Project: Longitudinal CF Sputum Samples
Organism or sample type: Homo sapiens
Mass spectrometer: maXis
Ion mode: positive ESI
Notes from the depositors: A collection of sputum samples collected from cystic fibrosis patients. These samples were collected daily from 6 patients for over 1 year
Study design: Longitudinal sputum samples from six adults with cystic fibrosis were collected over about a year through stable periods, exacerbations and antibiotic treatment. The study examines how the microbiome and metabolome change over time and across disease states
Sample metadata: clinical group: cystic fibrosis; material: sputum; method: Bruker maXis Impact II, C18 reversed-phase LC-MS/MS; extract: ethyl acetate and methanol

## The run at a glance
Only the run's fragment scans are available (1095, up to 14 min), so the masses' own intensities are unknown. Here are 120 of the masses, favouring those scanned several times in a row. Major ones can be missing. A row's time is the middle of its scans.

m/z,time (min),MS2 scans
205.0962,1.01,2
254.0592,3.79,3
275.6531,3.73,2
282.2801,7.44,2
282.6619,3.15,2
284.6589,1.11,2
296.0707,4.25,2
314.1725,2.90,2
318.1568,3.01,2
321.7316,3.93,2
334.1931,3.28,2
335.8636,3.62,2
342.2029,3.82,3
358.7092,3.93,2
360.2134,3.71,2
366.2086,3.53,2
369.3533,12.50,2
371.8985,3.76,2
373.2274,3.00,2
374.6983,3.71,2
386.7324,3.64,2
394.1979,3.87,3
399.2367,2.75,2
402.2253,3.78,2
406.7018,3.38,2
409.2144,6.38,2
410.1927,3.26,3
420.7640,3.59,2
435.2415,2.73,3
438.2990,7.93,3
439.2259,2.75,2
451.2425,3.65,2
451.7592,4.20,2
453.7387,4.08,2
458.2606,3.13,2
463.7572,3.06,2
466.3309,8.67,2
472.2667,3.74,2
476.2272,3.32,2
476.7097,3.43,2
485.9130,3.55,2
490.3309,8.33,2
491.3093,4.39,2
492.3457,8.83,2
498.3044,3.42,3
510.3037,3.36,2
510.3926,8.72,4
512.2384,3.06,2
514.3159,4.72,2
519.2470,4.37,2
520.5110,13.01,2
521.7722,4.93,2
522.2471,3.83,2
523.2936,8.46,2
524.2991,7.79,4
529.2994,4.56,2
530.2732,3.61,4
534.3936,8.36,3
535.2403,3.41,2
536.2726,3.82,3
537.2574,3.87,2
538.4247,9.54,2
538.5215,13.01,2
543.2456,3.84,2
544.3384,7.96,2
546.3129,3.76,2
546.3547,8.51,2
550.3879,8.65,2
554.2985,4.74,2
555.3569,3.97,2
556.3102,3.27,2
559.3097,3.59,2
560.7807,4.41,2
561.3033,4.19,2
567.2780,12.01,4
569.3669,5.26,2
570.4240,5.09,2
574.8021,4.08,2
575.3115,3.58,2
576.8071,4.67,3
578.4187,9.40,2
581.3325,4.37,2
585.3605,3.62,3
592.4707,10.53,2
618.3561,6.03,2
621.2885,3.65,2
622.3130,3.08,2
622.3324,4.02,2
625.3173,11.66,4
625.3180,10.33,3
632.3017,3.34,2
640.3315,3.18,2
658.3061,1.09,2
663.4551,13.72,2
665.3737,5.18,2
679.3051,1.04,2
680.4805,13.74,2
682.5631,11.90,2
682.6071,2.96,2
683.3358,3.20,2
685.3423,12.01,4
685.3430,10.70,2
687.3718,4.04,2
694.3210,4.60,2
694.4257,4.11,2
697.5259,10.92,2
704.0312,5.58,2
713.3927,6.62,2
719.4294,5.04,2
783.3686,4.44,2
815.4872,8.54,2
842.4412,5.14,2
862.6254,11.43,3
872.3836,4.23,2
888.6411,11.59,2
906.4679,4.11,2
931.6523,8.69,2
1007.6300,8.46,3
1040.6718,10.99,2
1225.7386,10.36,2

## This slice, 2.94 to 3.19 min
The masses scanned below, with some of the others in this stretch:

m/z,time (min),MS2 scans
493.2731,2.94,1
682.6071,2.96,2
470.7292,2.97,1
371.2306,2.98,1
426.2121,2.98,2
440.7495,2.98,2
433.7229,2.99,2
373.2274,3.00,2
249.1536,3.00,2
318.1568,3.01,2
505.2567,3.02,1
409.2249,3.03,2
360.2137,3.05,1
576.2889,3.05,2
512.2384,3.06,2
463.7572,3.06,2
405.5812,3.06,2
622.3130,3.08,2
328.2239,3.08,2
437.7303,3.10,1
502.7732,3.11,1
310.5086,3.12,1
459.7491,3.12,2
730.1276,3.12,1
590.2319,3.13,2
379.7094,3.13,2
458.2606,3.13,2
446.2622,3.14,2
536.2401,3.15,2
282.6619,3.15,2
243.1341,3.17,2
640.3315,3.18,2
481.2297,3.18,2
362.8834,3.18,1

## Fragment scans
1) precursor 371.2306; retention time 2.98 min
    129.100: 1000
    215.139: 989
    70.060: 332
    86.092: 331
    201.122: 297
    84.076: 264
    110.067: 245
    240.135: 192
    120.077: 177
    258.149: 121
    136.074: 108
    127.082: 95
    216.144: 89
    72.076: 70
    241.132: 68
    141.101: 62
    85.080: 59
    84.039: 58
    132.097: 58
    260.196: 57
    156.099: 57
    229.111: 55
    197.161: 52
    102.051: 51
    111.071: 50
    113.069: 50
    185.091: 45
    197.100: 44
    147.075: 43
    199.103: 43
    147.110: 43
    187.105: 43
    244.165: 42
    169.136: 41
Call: Composition C17H31N4O5+; not identified further. A better scan would help confirm this.

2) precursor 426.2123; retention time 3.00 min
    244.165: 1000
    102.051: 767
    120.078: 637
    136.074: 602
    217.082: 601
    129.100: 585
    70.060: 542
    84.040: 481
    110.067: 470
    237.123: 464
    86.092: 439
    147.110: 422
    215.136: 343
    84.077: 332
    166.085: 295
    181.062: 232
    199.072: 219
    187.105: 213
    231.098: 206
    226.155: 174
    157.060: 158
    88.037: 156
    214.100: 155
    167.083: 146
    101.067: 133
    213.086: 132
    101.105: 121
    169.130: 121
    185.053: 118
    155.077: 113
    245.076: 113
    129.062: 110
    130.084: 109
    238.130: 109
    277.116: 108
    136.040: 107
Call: Small ions: 157.060 C6H9N2O3+.

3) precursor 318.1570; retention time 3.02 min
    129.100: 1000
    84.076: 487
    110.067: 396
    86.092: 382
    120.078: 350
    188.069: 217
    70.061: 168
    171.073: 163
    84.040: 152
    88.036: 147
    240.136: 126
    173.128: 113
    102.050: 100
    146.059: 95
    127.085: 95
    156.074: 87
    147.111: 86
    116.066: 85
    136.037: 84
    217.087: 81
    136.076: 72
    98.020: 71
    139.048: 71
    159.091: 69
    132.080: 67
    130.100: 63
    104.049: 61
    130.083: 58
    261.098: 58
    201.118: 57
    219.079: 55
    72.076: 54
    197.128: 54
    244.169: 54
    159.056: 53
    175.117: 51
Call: Small ions: 159.091 C10H11N2+, 132.080 C9H10N+, 104.049 C7H6N+.

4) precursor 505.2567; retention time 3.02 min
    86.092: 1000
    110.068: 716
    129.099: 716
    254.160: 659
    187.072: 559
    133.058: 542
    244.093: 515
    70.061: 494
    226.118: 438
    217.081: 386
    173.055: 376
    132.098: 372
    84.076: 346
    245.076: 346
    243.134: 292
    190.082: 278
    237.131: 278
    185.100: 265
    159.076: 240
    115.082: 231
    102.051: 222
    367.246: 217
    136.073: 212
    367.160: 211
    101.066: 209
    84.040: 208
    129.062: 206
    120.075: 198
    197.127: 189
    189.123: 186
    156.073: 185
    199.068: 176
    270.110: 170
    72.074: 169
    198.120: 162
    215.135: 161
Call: Small ions: 173.055 C6H9N2O4+, 159.076 C6H11N2O3+.

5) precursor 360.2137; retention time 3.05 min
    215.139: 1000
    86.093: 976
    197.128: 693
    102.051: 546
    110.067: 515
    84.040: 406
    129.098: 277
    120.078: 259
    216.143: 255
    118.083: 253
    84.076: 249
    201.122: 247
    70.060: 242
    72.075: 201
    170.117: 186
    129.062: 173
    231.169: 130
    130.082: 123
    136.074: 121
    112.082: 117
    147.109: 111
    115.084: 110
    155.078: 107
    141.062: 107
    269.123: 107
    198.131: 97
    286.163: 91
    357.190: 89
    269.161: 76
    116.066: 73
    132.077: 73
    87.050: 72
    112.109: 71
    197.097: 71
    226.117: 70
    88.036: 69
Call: Losses from the precursor: C5H7NO3 to 231.169. Composition C16H30N3O6+; not identified further. A better scan would help confirm this.

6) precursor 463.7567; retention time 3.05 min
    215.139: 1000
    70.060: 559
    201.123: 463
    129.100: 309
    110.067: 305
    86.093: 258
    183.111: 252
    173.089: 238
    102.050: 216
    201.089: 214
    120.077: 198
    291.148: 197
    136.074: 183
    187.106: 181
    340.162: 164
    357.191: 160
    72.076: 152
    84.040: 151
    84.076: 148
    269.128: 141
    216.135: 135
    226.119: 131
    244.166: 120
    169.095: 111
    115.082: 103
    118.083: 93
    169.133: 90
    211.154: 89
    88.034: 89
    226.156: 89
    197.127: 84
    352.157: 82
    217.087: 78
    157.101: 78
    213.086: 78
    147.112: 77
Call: Small ions: 157.101 C12H13+, 147.112 C6H15N2O2+.

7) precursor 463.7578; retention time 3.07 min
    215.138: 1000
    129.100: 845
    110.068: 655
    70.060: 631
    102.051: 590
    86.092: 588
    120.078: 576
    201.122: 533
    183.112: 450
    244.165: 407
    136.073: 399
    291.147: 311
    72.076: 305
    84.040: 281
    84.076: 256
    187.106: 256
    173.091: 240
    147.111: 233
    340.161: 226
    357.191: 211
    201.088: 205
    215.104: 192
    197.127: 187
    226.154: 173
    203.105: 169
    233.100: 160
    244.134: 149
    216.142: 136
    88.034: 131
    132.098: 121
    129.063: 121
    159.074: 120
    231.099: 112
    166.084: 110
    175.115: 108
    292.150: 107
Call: Small ions: 173.091 C7H13N2O3+.

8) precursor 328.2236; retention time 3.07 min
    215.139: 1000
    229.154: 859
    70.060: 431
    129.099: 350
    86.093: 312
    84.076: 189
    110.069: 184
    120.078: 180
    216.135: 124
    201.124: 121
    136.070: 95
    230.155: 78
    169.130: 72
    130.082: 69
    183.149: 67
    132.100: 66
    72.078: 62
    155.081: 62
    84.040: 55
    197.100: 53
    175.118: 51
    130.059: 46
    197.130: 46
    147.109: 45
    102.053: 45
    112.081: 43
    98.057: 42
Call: Peaks explained: 229.154 C11H21N2O3+, 215.139 C10H19N2O3+, 201.124 C9H17N2O3+, 183.149 C10H19N2O+, 155.081 C7H11N2O2+. C16H30N3O4+; most likely C16H29N3O4 as [M+H]+. No structure assigned.
Chance of each structure for C16H29N3O4 [M+H]+:
Diprotin B, CC(C)CC(NC(=O)C1CCCN1C(=O)C(N)C(C)C)C(=O)O (11%)
CCC(C)C(NC(=O)C1CCCN1C(=O)C(N)C(C)C)C(=O)O (9%)
something else (80%)

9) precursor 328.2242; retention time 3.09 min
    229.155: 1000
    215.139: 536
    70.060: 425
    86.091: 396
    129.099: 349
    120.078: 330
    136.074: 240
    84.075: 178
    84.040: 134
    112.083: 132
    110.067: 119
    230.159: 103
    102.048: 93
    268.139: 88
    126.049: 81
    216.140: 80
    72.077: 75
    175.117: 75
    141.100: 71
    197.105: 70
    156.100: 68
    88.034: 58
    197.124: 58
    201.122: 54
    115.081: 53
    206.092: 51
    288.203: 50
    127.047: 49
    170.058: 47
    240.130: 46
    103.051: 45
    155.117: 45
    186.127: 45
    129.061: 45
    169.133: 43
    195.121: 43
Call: C16H30N3O4+; most likely C16H29N3O4 as [M+H]+. No structure assigned.

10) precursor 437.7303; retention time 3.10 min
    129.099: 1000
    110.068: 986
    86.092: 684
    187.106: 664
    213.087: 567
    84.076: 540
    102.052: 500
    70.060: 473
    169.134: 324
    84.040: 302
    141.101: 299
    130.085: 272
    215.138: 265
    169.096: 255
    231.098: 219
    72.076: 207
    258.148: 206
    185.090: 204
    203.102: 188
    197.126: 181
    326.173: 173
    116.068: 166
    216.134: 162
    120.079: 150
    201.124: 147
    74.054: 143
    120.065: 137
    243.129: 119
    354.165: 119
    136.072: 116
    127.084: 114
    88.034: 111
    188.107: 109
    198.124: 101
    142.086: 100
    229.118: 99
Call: Small ions: 142.086 C7H12NO2+, 120.065 C4H10NO3+.

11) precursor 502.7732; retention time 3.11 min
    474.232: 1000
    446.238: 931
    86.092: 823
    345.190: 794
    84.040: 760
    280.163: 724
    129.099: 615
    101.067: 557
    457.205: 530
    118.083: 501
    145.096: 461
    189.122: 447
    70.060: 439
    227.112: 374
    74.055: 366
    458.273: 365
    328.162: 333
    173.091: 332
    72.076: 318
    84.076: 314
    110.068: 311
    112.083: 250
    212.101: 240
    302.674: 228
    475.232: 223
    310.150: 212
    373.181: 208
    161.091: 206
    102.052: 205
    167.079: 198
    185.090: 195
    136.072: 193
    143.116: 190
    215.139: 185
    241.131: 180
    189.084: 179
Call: Small ions: 173.091 C7H13N2O3+, 161.091 C6H13N2O3+, 145.096 C6H13N2O2+.

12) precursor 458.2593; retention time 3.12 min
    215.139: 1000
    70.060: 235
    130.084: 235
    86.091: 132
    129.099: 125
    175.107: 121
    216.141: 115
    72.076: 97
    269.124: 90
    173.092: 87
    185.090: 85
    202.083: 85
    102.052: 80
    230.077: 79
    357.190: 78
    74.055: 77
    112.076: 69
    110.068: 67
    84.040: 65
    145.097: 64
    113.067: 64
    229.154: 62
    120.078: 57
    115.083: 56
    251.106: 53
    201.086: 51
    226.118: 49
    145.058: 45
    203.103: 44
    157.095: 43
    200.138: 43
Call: Small ions: 145.097 C6H13N2O2+, 112.076 C6H10NO+.

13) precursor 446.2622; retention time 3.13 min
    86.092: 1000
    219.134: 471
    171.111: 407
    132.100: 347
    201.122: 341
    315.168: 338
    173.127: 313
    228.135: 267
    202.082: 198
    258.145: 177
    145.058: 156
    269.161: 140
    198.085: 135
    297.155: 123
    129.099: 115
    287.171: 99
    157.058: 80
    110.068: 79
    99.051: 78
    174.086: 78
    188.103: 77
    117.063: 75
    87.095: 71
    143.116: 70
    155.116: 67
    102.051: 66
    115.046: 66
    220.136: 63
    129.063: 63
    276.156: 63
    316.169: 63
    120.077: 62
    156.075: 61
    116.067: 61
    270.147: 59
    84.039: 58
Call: Fragments: 219.134 C9H19N2O4+, 201.122 C9H17N2O3+, 173.127 C8H17N2O2+. Tentative composition C19H36N5O7+.

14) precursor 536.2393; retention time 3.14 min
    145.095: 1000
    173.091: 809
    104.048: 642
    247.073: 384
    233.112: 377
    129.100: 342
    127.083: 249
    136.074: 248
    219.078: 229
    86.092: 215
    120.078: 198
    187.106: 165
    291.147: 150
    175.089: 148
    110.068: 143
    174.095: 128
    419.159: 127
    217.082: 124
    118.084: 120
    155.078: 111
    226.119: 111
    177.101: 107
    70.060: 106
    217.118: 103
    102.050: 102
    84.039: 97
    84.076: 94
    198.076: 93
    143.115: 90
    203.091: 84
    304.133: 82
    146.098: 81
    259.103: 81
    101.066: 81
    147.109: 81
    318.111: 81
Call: Assigned ions: 173.091 C7H13N2O3+, 104.048 C7H6N+. Tentative composition C21H38N5O9S+.

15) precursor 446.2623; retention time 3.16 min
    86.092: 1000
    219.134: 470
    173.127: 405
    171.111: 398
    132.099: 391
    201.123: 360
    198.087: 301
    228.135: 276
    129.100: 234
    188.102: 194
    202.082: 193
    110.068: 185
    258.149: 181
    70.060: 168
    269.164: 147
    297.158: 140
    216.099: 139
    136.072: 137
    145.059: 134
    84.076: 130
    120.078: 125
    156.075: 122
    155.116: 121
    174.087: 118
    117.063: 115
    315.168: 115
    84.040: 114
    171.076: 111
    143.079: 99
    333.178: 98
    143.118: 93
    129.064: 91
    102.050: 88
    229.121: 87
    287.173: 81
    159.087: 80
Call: Fragment formulas: 219.134 C9H19N2O4+, 201.123 C9H17N2O3+, 198.087 C8H12N3O3+, 188.102 C7H14N3O3+. Tentative composition C19H36N5O7+.

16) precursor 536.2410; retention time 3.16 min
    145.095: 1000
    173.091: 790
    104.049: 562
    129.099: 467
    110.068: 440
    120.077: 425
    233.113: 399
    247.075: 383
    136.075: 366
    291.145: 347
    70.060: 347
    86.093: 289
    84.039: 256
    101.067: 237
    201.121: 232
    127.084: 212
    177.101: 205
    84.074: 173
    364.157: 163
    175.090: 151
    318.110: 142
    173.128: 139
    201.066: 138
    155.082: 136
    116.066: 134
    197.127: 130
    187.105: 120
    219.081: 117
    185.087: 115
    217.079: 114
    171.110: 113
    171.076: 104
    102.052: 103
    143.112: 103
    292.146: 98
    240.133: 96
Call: Tentative composition C21H38N5O9S+.

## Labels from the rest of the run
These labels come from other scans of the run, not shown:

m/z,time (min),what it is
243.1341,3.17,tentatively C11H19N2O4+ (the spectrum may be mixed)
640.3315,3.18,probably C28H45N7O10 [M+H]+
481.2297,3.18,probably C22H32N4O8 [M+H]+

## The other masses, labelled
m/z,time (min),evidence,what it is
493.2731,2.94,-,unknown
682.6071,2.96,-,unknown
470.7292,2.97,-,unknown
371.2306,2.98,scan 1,probably C17H31N4O5+
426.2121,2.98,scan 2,unknown
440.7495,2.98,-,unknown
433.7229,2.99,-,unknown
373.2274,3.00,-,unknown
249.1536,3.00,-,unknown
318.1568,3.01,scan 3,unknown
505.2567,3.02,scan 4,unknown
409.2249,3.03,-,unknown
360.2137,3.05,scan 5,probably C16H30N3O6+
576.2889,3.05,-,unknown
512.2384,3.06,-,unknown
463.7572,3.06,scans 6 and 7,unknown
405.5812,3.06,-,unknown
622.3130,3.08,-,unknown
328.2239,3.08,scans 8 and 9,probably C16H29N3O4 [M+H]+
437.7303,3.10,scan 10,unknown
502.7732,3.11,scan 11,unknown
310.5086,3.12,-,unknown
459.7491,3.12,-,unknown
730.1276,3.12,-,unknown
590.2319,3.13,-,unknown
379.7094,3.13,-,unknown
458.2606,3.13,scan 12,unknown
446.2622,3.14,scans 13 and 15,tentatively C19H36N5O7+
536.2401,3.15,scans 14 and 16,tentatively C21H38N5O9S+
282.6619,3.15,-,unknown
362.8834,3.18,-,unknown